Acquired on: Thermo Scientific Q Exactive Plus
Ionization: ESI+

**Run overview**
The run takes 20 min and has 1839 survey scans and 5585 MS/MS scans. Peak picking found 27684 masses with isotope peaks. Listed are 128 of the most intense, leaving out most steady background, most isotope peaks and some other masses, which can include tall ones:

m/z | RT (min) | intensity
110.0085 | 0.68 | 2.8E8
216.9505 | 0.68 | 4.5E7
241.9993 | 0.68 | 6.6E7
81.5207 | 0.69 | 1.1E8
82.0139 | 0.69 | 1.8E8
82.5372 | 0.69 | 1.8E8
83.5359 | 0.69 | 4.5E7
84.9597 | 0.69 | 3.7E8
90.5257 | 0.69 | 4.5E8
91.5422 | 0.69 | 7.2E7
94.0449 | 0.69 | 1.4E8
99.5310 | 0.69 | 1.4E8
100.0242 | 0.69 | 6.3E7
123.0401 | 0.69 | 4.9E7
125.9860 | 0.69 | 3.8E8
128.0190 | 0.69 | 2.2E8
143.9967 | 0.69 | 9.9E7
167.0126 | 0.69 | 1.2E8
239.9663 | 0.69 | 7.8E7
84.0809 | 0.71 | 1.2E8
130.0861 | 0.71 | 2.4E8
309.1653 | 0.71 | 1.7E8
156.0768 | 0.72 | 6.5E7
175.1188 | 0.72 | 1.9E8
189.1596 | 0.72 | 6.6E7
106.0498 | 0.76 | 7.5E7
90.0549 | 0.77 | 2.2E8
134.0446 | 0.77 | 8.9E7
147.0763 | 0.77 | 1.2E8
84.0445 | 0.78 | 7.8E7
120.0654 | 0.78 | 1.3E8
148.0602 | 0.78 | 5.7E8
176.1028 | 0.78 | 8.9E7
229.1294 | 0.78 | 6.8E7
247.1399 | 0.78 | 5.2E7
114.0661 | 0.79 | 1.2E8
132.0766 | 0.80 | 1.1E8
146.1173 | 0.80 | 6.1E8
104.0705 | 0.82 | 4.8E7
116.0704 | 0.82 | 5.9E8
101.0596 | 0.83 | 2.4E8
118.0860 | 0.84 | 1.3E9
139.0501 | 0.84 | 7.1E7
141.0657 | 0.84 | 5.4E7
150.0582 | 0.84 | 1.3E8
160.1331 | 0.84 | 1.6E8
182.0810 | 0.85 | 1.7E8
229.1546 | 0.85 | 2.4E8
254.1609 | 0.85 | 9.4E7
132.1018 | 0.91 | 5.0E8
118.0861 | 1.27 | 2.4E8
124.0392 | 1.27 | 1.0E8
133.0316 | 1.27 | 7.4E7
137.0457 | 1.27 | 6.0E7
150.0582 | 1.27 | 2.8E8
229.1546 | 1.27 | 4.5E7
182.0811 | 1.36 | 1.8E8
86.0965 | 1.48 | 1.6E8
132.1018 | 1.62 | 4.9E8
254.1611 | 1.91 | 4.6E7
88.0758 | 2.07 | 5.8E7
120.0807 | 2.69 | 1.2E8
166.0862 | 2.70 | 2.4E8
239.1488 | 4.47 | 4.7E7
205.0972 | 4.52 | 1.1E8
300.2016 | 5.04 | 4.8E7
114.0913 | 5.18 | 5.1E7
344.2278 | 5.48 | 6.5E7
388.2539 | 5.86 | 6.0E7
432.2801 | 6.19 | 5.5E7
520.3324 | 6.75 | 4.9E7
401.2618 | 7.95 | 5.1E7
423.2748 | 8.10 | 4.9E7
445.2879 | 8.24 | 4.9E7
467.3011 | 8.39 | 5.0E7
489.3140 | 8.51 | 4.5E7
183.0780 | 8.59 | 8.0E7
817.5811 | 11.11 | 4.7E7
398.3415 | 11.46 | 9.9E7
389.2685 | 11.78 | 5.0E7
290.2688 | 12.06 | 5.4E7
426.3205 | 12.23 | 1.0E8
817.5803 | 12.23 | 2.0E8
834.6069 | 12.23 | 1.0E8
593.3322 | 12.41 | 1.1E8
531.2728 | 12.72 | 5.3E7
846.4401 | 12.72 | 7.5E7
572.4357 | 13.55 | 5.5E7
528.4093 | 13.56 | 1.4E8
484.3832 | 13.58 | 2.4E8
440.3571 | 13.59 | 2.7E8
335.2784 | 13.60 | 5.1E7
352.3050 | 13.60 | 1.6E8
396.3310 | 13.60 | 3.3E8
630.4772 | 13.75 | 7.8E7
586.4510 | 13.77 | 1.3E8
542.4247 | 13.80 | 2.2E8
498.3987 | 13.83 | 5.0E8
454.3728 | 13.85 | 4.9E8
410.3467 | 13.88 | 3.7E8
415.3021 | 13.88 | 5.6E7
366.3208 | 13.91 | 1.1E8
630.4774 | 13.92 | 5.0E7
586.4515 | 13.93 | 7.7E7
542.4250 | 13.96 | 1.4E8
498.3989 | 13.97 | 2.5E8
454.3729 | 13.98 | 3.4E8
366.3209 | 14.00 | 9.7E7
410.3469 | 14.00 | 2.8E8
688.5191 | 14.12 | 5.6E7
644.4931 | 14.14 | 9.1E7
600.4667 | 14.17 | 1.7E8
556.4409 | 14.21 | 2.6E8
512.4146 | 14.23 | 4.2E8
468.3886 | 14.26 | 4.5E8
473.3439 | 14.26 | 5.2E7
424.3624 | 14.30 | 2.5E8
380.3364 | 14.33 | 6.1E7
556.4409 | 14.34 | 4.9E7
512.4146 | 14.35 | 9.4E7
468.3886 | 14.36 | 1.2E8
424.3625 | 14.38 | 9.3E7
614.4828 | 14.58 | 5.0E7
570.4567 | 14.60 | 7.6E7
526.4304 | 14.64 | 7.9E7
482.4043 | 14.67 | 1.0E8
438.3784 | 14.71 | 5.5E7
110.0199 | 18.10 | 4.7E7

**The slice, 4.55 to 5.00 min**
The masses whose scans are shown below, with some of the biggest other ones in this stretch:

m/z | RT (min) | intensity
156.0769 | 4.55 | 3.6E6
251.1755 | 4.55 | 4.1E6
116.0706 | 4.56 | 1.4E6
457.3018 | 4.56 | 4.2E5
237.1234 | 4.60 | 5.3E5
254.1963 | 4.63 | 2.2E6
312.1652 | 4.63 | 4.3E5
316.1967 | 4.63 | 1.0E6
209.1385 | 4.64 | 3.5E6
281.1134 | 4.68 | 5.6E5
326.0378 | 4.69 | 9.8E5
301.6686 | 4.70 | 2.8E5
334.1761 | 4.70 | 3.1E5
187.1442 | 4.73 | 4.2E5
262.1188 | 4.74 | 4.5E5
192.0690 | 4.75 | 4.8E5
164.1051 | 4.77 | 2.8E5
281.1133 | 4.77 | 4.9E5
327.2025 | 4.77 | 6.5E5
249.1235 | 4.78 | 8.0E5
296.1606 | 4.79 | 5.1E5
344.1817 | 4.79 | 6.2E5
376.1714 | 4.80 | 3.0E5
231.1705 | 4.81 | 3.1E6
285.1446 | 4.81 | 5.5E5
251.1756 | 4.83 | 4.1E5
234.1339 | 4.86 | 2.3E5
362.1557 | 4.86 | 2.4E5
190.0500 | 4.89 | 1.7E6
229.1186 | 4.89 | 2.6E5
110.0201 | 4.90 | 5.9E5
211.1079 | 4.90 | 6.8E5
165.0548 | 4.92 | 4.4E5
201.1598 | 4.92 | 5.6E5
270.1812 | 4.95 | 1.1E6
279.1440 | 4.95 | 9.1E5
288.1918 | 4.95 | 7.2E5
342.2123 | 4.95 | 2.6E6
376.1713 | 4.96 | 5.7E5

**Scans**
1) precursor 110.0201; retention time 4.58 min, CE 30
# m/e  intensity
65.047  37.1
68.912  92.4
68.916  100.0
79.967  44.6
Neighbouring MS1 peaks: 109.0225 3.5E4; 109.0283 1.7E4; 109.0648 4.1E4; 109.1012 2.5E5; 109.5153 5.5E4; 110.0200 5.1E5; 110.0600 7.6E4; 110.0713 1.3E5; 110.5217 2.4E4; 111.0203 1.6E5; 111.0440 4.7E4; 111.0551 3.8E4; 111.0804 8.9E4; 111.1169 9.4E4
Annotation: Reads as inorganic or metal-containing ion. Confidence 0.65.

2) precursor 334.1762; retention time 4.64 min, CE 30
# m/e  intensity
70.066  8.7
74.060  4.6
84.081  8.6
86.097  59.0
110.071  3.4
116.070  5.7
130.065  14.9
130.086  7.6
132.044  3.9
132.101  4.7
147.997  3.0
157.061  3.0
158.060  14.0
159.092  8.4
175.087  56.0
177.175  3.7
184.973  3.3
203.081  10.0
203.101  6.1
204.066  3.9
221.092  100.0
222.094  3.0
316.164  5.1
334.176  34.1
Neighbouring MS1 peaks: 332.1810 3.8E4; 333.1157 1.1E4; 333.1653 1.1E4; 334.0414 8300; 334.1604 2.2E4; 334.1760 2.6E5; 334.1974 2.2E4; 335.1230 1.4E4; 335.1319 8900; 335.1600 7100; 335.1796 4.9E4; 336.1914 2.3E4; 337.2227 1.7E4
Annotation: Ion C17H24N3O4+, likely [M+H]+ of C17H23N3O4; structure open. Confidence 0.95.
Assigned peaks: 70.066 = C4H8N+; 74.060 = C3H8NO+; 84.081 = C5H10N+; 86.097 = C5H12N+; 116.070 = C5H10NO2+; 130.065 = C9H8N+; 130.086 = C6H12NO2+; 132.101 = C6H14NO2+; 158.060 = C10H8NO+ (loss of C7H16N2O3); 159.092 = C10H11N2+ (loss of C7H13NO4); 175.087 = C10H11N2O+ (loss of C7H13NO3); 203.081 = C11H11N2O2+ (loss of C6H13NO2); 221.092 = C11H13N2O3+ (loss of C6H11NO); 334.176 = C17H24N3O4+ (precursor)
Candidates for C17H23N3O4 [M+H]+, with the chance of each: CC(C)CC(N)C(=O)NC(CC1C(=O)Nc2ccccc21)C(=O)O (in silico) (11%); not listed (89%)

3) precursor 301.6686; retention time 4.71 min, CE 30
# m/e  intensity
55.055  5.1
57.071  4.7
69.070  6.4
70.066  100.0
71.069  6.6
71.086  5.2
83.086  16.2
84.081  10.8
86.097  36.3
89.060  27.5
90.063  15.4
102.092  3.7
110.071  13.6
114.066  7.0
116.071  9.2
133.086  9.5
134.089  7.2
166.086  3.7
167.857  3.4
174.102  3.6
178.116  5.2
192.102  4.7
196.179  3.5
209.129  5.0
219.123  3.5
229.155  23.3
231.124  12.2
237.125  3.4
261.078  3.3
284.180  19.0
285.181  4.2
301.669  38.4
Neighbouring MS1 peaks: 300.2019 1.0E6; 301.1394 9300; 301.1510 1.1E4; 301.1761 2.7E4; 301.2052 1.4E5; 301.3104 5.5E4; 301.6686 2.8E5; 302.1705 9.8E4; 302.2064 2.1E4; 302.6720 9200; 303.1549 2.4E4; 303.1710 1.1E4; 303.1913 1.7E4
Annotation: Low-mass fragments fit 89.060 C4H9O2+, 86.097 C5H12N+, 84.081 C5H10N+, 83.086 C6H11+, 71.086 C5H11+, 70.066 C4H8N+, 69.070 C5H9+, 55.055 C4H7+. Often a marker: 89.060 (polyethylene glycol unit), 86.097 (leucine or isoleucine immonium), 70.066 (proline immonium); isomers are possible. Formula: undetermined. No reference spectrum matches. The spectrum may be mixed.

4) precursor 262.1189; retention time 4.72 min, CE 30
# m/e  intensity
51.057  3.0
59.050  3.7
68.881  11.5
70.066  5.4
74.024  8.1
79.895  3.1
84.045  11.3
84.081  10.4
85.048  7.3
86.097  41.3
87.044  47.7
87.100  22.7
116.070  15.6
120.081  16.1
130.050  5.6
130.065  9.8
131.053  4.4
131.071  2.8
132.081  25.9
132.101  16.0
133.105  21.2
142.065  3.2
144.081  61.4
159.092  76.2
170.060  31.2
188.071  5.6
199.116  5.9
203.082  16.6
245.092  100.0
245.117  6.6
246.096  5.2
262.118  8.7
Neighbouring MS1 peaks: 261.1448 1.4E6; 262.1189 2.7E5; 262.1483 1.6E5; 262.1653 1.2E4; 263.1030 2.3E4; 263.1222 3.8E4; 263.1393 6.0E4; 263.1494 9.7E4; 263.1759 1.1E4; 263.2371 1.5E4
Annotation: Formula C13H15N3O3, ion [M+H]+. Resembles Trp-gly (NC(Cc1c[nH]c2ccccc12)C(=O)NCC(=O)O) but not peak for peak; possibly an isomer.
Assigned peaks: 74.024 = C2H4NO2+ (loss of C11H12N2O); 130.065 = C9H8N+ (loss of C4H8N2O3); 132.081 = C9H10N+ (loss of C4H6N2O3); 142.065 = C10H8N+ (loss of C3H8N2O3); 144.081 = C10H10N+ (loss of C3H6N2O3); 159.092 = C10H11N2+ (loss of C3H5NO3); 170.060 = C11H8NO+ (loss of C2H8N2O2); 203.082 = C11H11N2O2+ (loss of C2H5NO); 245.092 = C13H13N2O3+ (loss of NH3); 262.118 = C13H16N3O3+ (precursor)

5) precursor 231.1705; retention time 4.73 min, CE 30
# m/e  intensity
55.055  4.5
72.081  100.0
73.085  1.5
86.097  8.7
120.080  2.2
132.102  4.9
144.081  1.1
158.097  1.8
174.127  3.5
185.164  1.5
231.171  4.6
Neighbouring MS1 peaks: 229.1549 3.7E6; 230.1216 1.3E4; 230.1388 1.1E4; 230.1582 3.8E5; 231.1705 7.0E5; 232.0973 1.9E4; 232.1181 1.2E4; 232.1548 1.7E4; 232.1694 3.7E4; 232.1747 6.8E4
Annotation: Ion C11H23N2O3+, likely [M+H]+ of C11H22N2O3; structure open. Confidence 1.00. Likely class: Carboxylic acids and derivatives.
Assigned peaks: 55.055 = C4H7+ (loss of C7H16N2O3); 72.081 = C4H10N+ (loss of C7H13NO3); 86.097 = C5H12N+ (loss of C6H11NO3); 132.102 = C6H14NO2+ (loss of C5H9NO); 231.171 = C11H23N2O3+ (precursor)
Candidates for C11H22N2O3 [M+H]+, with the chance of each: Valylleucine, CC(C)CC(NC(=O)C(N)C(C)C)C(=O)O (8%); ValylIsoleucine, CCC(C)C(NC(=O)C(N)C(C)C)C(=O)O (5%); not listed (87%)

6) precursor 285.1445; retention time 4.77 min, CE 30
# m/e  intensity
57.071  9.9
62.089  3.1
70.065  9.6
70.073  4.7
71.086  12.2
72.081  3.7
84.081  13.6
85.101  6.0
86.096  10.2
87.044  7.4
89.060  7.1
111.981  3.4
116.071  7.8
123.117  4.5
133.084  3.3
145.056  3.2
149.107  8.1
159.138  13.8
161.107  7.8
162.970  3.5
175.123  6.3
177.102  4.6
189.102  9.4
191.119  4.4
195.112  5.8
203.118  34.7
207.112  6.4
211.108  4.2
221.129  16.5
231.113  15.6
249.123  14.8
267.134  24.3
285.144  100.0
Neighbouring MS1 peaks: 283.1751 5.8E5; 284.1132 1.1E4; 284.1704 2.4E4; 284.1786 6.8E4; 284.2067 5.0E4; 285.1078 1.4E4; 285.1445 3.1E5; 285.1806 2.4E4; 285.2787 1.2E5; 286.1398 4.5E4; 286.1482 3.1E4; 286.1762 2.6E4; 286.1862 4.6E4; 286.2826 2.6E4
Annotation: Ion C13H21N2O5+, likely [M+H]+ of C13H20N2O5; structure open. Confidence 0.82.
Assigned peaks: 57.071 = C4H9+; 70.065 = C4H8N+; 71.086 = C5H11+; 72.081 = C4H10N+; 84.081 = C5H10N+; 85.101 = C6H13+; 86.096 = C5H12N+ (loss of C8H9NO5); 87.044 = C4H7O2+ (loss of C9H14N2O3); 89.060 = C4H9O2+ (loss of C9H12N2O3); 116.071 = C5H10NO2+ (loss of C8H11NO3); 123.117 = C9H15+ (loss of C4H6N2O5); 149.107 = C9H13N2+ (loss of C4H8O5); 159.138 = C9H19O2+ (loss of C4H2N2O3); 161.107 = C10H13N2+ (loss of C3H8O5); 175.123 = C11H15N2+ (loss of C2H6O5); 177.102 = C10H13N2O+ (loss of C3H8O4); 189.102 = C11H13N2O+; 195.112 = C10H15N2O2+ (loss of C3H6O3); 203.118 = C12H15N2O+; 207.112 = C11H15N2O2+ (loss of C2H6O3); 211.108 = C10H15N2O3+ (loss of C3H6O2); 221.129 = C12H17N2O2+ (loss of CH2O2 + H2O); 231.113 = C13H15N2O2+ (loss of 3 H2O); 249.123 = C13H17N2O3+ (loss of 2 H2O); 267.134 = C13H19N2O4+ (loss of H2O); 285.144 = C13H21N2O5+ (precursor)

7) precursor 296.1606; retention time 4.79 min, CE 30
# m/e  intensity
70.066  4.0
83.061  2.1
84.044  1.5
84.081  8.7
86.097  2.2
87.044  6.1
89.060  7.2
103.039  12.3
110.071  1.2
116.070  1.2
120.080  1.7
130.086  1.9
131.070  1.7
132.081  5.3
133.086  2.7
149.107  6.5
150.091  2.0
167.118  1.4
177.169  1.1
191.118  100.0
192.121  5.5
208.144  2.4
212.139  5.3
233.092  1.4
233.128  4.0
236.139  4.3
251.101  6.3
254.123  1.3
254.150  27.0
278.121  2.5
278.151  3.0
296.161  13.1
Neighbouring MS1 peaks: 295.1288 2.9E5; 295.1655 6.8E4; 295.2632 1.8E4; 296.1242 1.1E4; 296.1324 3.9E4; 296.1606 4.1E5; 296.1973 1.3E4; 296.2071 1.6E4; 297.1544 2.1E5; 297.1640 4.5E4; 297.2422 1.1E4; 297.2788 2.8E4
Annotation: Tentative composition C14H22N3O4+. Confidence 0.66.
Assigned peaks: 84.081 = C5H10N+; 87.044 = C4H7O2+; 103.039 = C4H7O3+ (loss of C10H15N3O); 132.081 = C9H10N+ (loss of C5H12N2O4); 149.107 = C9H13N2+ (loss of C5H9NO4); 191.118 = C11H15N2O+ (loss of C3H7NO3); 212.139 = C10H18N3O2+ (loss of C4H4O2); 236.139 = C12H18N3O2+ (loss of C2H4O2); 254.150 = C12H20N3O3+ (loss of C2H2O); 296.161 = C14H22N3O4+ (precursor)
Candidates for C14H18N2O4 [M+NH4]+, with the chance of each: 2-(2-acetamidopropanoylamino)-3-phenylpropanoic acid, CC(=O)NC(C)C(=O)NC(Cc1ccccc1)C(=O)O (15%); not listed (85%)

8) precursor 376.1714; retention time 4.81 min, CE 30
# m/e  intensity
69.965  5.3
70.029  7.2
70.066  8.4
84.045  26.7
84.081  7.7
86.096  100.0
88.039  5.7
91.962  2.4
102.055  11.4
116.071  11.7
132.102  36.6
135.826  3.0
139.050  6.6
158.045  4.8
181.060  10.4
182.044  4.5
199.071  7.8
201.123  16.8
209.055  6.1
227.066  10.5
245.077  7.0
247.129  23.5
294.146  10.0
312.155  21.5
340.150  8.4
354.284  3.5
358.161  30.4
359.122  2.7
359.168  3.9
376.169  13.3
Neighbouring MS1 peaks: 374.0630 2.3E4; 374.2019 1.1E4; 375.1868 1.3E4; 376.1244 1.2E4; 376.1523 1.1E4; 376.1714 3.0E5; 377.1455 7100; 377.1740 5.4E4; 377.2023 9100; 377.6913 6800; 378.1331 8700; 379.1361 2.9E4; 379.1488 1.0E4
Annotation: [M+H]+ of C15H25N3O8; a weak lead is Glu-Asp-Ile, CCC(C)C(NC(=O)C(CC(=O)O)NC(=O)C(N)CCC(=O)O)C(=O)O or something close to it. Confidence 0.51.
Assigned peaks: 70.029 = C3H4NO+; 70.066 = C4H8N+; 84.045 = C4H6NO+; 84.081 = C5H10N+; 86.096 = C5H12N+; 88.039 = C3H6NO2+; 102.055 = C4H8NO2+; 116.071 = C5H10NO2+; 132.102 = C6H14NO2+; 139.050 = C6H7N2O2+; 158.045 = C6H8NO4+; 181.060 = C8H9N2O3+ (loss of C7H17NO5); 182.044 = C8H8NO4+ (loss of C7H18N2O4); 199.071 = C8H11N2O4+ (loss of C7H15NO4); 201.123 = C9H17N2O3+ (loss of C6H9NO5); 227.066 = C9H11N2O5+ (loss of C6H15NO3); 245.077 = C9H13N2O6+ (loss of C6H13NO2); 247.129 = C10H19N2O5+ (loss of C5H7NO3); 294.146 = C14H20N3O4+; 312.155 = C14H22N3O5+ (loss of CH2O2 + H2O); 340.150 = C15H22N3O6+ (loss of 2 H2O); 358.161 = C15H24N3O7+ (loss of H2O); 376.169 = C15H26N3O8+ (precursor)
Candidates for C15H25N3O8 [M+H]+, with the chance of each: Glu-Asp-Ile, CCC(C)C(NC(=O)C(CC(=O)O)NC(=O)C(N)CCC(=O)O)C(=O)O (28%); Glu-Asp-Leu, CC(C)CC(NC(=O)C(CC(=O)O)NC(=O)C(N)CCC(=O)O)C(=O)O (5%); not listed (67%)

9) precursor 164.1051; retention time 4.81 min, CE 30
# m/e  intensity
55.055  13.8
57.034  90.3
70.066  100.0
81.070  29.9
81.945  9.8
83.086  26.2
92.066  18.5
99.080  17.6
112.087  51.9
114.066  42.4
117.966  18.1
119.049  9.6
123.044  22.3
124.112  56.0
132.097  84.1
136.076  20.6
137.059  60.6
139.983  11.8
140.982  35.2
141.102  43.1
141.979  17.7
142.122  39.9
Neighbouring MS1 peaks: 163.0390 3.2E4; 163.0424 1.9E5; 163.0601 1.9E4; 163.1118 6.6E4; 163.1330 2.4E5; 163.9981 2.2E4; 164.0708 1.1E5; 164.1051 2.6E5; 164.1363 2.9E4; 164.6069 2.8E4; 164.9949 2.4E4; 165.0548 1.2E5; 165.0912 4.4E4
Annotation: Low-mass fragments fit 136.076 C8H10NO+, 124.112 C8H14N+, 112.087 C5H10N3+, 99.080 C6H11O+, 83.086 C6H11+, 81.070 C6H9+, 70.066 C4H8N+, 57.034 C3H5O+, 55.055 C4H7+. Often a marker: 136.076 (tyrosine immonium), 70.066 (proline immonium); isomers are possible. Formula: undetermined. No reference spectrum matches.

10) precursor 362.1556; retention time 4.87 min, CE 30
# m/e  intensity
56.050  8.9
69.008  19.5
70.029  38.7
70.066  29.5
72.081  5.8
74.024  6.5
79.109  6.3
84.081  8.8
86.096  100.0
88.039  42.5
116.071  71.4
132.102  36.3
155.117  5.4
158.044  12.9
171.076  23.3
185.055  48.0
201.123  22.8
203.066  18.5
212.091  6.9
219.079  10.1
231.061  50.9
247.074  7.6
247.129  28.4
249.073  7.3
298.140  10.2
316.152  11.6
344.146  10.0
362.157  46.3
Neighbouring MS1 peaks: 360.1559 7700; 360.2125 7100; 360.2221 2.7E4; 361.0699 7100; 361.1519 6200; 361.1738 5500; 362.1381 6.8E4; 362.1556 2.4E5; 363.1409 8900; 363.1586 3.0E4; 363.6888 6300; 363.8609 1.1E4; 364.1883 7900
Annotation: Ion C14H24N3O8+, likely [M+H]+ of C14H23N3O8; structure open. Confidence 0.91.
Assigned peaks: 56.050 = C3H6N+; 69.008 = C2HN2O+; 70.029 = C3H4NO+; 70.066 = C4H8N+; 72.081 = C4H10N+; 74.024 = C2H4NO2+; 84.081 = C5H10N+; 86.096 = C5H12N+; 88.039 = C3H6NO2+; 116.071 = C5H10NO2+; 132.102 = C6H14NO2+; 155.117 = C8H15N2O+; 158.044 = C6H8NO4+; 171.076 = C7H11N2O3+ (loss of C7H13NO5); 185.055 = C7H9N2O4+ (loss of C7H15NO4); 201.123 = C9H17N2O3+ (loss of C5H7NO5); 203.066 = C7H11N2O5+ (loss of C7H13NO3); 212.091 = C10H14NO4+ (loss of C4H10N2O4); 231.061 = C8H11N2O6+ (loss of C6H13NO2); 247.129 = C10H19N2O5+ (loss of C4H5NO3); 249.073 = C8H13N2O7+ (loss of C6H11NO); 298.140 = C13H20N3O5+ (loss of CH2O2 + H2O); 344.146 = C14H22N3O7+ (loss of H2O); 362.157 = C14H24N3O8+ (precursor)
Candidates for C14H23N3O8 [M+H]+, with the chance of each: Asp-Asp-Leu, CC(C)CC(NC(=O)C(CC(=O)O)NC(=O)C(N)CC(=O)O)C(=O)O (6%); Asp-Asp-Ile, CCC(C)C(NC(=O)C(CC(=O)O)NC(=O)C(N)CC(=O)O)C(=O)O (6%); not listed (88%)

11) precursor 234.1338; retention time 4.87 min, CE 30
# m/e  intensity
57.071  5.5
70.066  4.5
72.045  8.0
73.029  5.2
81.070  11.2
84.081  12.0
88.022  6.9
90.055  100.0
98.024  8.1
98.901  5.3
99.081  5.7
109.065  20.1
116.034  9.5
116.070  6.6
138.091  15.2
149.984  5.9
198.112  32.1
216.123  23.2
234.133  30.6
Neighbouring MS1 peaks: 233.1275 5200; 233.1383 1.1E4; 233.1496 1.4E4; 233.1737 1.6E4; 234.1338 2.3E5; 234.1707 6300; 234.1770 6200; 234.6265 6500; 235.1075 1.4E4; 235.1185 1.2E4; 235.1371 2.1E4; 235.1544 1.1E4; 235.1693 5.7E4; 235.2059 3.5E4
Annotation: Ion C10H20NO5+, likely [M+H]+ of C10H19NO5; structure open. Confidence 0.97.
Assigned peaks: 57.071 = C4H9+ (loss of C6H11NO5); 70.066 = C4H8N+ (loss of C6H12O5); 72.045 = C3H6NO+ (loss of C7H14O4); 73.029 = C3H5O2+ (loss of C7H15NO3); 81.070 = C6H9+ (loss of C4H11NO5); 84.081 = C5H10N+ (loss of C5H10O5); 90.055 = C3H8NO2+ (loss of C7H12O3); 98.024 = C4H4NO2+; 99.081 = C6H11O+ (loss of C4H9NO4); 109.065 = C7H9O+; 116.034 = C4H6NO3+ (loss of C6H14O2); 116.070 = C5H10NO2+ (loss of C5H10O3); 138.091 = C8H12NO+; 198.112 = C10H16NO3+ (loss of 2 H2O); 216.123 = C10H18NO4+ (loss of H2O); 234.133 = C10H20NO5+ (precursor)
Candidates for C10H19NO5 [M+H]+, with the chance of each: CC(O)C(C)(C)C(O)C(=O)NCCC(=O)O (20%); CCC(C)(CO)C(O)C(=O)NCCC(=O)O (in silico) (10%); CC(C)(CCO)C(O)C(=O)NCCC(=O)O (3%); not listed (67%)

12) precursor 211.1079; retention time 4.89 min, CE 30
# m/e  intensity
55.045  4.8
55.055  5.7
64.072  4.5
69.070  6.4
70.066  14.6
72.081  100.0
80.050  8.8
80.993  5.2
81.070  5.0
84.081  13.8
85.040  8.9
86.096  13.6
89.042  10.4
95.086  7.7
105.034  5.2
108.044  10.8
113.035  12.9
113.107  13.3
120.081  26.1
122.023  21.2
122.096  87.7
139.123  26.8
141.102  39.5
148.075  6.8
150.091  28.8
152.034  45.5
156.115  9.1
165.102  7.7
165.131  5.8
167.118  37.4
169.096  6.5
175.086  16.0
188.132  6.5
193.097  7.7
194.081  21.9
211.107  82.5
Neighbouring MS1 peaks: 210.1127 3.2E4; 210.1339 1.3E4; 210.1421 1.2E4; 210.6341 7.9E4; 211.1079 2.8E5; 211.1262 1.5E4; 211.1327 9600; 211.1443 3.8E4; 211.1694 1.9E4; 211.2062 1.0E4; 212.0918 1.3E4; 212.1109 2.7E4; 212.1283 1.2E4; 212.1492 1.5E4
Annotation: Composition C10H15N2O3+; not identified further. Confidence 0.99.
Assigned peaks: 55.055 = C4H7+ (loss of C6H8N2O3); 69.070 = C5H9+ (loss of C5H6N2O3); 70.066 = C4H8N+ (loss of C6H7NO3); 72.081 = C4H10N+ (loss of C6H5NO3); 80.050 = C5H6N+ (loss of C5H9NO3); 81.070 = C6H9+ (loss of C4H6N2O3); 84.081 = C5H10N+ (loss of C5H5NO3); 85.040 = C3H5N2O+ (loss of C7H10O2); 86.096 = C5H12N+ (loss of C5H3NO3); 95.086 = C7H11+ (loss of C3H4N2O3); 105.034 = C7H5O+ (loss of C3H10N2O2); 108.044 = C6H6NO+ (loss of C4H9NO2); 113.035 = C4H5N2O2+ (loss of C6H10O); 113.107 = C6H13N2+ (loss of C4H2O3); 120.081 = C8H10N+ (loss of C2H5NO3); 122.023 = C6H4NO2+ (loss of C4H11NO); 122.096 = C8H12N+ (loss of C2H3NO3); 139.123 = C8H15N2+ (loss of C2O3); 141.102 = C7H13N2O+ (loss of C3H2O2); 148.075 = C9H10NO+ (loss of CH5NO2); 150.091 = C9H12NO+ (loss of CH3NO2); 152.034 = C7H6NO3+ (loss of C3H9N); 165.102 = C9H13N2O+ (loss of CH2O2); 167.118 = C9H15N2O+ (loss of CO2); 169.096 = C8H13N2O2+ (loss of C2H2O); 175.086 = C10H11N2O+ (loss of 2 H2O); 193.097 = C10H13N2O2+ (loss of H2O); 194.081 = C10H12NO3+ (loss of NH3); 211.107 = C10H15N2O3+ (precursor)

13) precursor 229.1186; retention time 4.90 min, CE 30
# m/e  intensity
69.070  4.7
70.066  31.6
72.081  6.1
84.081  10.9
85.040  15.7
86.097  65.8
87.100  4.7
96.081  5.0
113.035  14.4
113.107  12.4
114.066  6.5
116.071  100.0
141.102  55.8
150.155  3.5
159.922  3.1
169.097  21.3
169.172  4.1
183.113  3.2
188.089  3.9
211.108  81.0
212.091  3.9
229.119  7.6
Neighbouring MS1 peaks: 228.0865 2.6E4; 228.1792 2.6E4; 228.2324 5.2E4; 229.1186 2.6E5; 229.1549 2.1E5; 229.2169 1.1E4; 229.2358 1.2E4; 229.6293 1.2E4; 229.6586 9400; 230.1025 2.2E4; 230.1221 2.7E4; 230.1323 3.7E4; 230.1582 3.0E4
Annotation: Ion C10H17N2O4+, likely [M+H]+ of C10H16N2O4; structure open. Confidence 0.97. Likely class: Carboxylic acids and derivatives.
Assigned peaks: 69.070 = C5H9+ (loss of C5H8N2O4); 70.066 = C4H8N+ (loss of C6H9NO4); 72.081 = C4H10N+ (loss of C6H7NO4); 84.081 = C5H10N+ (loss of C5H7NO4); 85.040 = C3H5N2O+ (loss of C7H12O3); 86.097 = C5H12N+ (loss of C5H5NO4); 96.081 = C6H10N+ (loss of C4H7NO4); 113.035 = C4H5N2O2+ (loss of C6H12O2); 113.107 = C6H13N2+ (loss of C4H4O4); 116.071 = C5H10NO2+ (loss of C5H7NO2); 141.102 = C7H13N2O+ (loss of C3H4O3); 169.097 = C8H13N2O2+ (loss of C2H4O2); 211.108 = C10H15N2O3+ (loss of H2O); 229.119 = C10H17N2O4+ (precursor)
Candidates for C10H16N2O4 [M+H]+, with the chance of each: CC(C)CC1NC(=O)C(CC(=O)O)NC1=O (17%); 2-(5-butan-2-yl-3,6-dioxopiperazin-2-yl)acetic acid, CCC(C)C1NC(=O)C(CC(=O)O)NC1=O (in silico) (4%); not listed (79%)

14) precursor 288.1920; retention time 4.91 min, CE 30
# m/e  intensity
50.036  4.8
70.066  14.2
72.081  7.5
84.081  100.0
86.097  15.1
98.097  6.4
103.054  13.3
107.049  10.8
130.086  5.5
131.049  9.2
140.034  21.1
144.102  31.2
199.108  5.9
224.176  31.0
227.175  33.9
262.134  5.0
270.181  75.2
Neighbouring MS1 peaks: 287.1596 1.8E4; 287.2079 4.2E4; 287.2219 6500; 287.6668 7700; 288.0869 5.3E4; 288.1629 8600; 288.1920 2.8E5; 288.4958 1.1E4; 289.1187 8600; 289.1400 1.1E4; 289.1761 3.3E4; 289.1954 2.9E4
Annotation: Tentative composition C13H26N3O4+. Confidence 0.75.
Assigned peaks: 70.066 = C4H8N+; 72.081 = C4H10N+; 84.081 = C5H10N+; 86.097 = C5H12N+; 98.097 = C6H12N+ (loss of C7H14N2O4); 103.054 = C8H7+; 107.049 = C7H7O+; 130.086 = C6H12NO2+ (loss of C7H14N2O2); 131.049 = C9H7O+; 140.034 = C6H6NO3+; 144.102 = C7H14NO2+ (loss of C6H12N2O2); 199.108 = C9H15N2O3+ (loss of C4H11NO); 224.176 = C12H22N3O+ (loss of CH2O2 + H2O); 227.175 = C12H23N2O2+ (loss of CH3NO2); 270.181 = C13H24N3O3+ (loss of H2O)

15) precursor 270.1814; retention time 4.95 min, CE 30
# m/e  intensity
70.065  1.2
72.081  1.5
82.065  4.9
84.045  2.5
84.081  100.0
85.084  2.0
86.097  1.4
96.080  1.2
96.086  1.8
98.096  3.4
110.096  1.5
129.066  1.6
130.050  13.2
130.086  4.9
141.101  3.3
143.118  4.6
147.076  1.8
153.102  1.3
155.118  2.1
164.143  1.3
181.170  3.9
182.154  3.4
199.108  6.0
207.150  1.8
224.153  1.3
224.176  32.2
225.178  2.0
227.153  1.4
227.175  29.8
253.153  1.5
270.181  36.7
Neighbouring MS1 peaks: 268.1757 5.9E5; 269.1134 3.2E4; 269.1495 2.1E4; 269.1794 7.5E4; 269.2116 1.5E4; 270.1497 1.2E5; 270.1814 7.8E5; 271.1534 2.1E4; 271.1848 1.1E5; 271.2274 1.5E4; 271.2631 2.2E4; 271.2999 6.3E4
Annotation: Elutes with scan 14, which has this ion among its fragments, so it may be a piece formed before the scan. Without that clue: Tentative composition C13H24N3O3+. Confidence 0.89.
Assigned peaks: 82.065 = C5H8N+ (loss of C8H16N2O3); 84.081 = C5H10N+ (loss of C8H14N2O3); 130.050 = C5H8NO3+ (loss of C8H16N2); 130.086 = C6H12NO2+ (loss of C7H12N2O); 143.118 = C7H15N2O+ (loss of C6H9NO2); 199.108 = C9H15N2O3+ (loss of C4H9N); 224.176 = C12H22N3O+ (loss of CH2O2); 227.175 = C12H23N2O2+ (loss of HNCO); 270.181 = C13H24N3O3+ (precursor)

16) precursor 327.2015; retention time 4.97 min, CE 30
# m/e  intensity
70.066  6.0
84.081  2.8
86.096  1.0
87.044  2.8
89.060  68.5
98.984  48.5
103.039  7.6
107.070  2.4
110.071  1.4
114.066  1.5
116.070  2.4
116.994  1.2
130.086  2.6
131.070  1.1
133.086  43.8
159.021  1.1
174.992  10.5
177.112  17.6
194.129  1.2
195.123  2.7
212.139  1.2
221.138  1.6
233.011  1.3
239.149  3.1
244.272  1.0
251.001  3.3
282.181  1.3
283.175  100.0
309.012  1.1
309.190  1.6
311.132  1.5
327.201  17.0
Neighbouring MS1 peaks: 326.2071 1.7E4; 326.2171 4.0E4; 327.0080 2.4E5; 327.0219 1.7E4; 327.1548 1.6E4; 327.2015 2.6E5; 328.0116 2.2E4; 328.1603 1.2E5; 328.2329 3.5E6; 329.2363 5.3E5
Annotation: heptaethylene glycol, OCCOCCOCCOCCOCCOCCOCCO; C14H30O8, [M+H]+. No standard was run. Confidence 0.94. Likely class: Organooxygen compounds.
Assigned peaks: 89.060 = C4H9O2+; 103.039 = C4H7O3+; 177.112 = C8H17O4+ (loss of C6H14O4); 283.175 = C12H27O7+ (loss of C2H4O); 327.201 = C14H31O8+ (precursor)
Candidates for C14H30O8 [M+H]+, with the chance of each: heptaethylene glycol, OCCOCCOCCOCCOCCOCCOCCO (94%); not listed (6%)

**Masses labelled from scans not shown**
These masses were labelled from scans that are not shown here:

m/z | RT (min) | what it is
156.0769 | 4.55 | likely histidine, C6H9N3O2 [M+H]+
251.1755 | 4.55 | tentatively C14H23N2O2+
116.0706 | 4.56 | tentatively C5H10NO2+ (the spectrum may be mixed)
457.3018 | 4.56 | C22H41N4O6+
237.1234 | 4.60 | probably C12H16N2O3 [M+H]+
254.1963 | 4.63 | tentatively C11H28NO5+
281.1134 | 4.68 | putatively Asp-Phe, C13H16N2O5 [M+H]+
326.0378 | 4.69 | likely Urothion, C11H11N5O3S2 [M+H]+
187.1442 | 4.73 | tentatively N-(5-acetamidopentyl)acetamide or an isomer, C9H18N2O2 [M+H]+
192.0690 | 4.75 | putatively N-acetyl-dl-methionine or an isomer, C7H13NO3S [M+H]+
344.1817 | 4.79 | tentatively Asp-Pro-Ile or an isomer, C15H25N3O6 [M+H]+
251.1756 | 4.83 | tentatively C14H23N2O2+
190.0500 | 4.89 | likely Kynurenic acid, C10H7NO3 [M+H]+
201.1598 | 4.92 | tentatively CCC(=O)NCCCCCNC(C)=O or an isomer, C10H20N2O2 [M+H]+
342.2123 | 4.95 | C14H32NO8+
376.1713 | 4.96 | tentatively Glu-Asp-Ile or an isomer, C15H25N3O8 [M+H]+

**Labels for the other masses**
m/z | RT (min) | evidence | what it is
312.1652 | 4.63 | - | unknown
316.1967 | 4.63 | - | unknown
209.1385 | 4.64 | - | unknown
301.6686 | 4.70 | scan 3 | unknown
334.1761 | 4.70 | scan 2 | probably C17H23N3O4 [M+H]+
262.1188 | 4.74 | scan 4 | tentatively Trp-gly or an isomer, C13H15N3O3 [M+H]+
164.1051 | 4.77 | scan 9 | unknown
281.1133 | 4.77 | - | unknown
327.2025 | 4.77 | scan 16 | heptaethylene glycol, C14H30O8 [M+H]+, usually a lab contaminant
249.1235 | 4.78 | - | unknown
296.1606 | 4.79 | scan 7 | tentatively C14H22N3O4+
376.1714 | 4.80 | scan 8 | tentatively Glu-Asp-Ile or an isomer, C15H25N3O8 [M+H]+
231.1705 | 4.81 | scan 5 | probably C11H22N2O3 [M+H]+
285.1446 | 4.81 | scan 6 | probably C13H20N2O5 [M+H]+
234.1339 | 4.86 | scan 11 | probably C10H19NO5 [M+H]+
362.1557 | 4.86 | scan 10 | probably C14H23N3O8 [M+H]+
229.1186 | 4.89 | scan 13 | probably C10H16N2O4 [M+H]+
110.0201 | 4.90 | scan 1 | probably an inorganic or metal-containing ion
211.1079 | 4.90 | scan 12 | C10H15N2O3+
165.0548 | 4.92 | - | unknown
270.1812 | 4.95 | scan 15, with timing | C13H24N3O3+, probably an in-source fragment of the molecule that gives 288.1918 (tentatively C13H26N3O4+)
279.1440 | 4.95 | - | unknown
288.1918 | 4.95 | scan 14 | tentatively C13H26N3O4+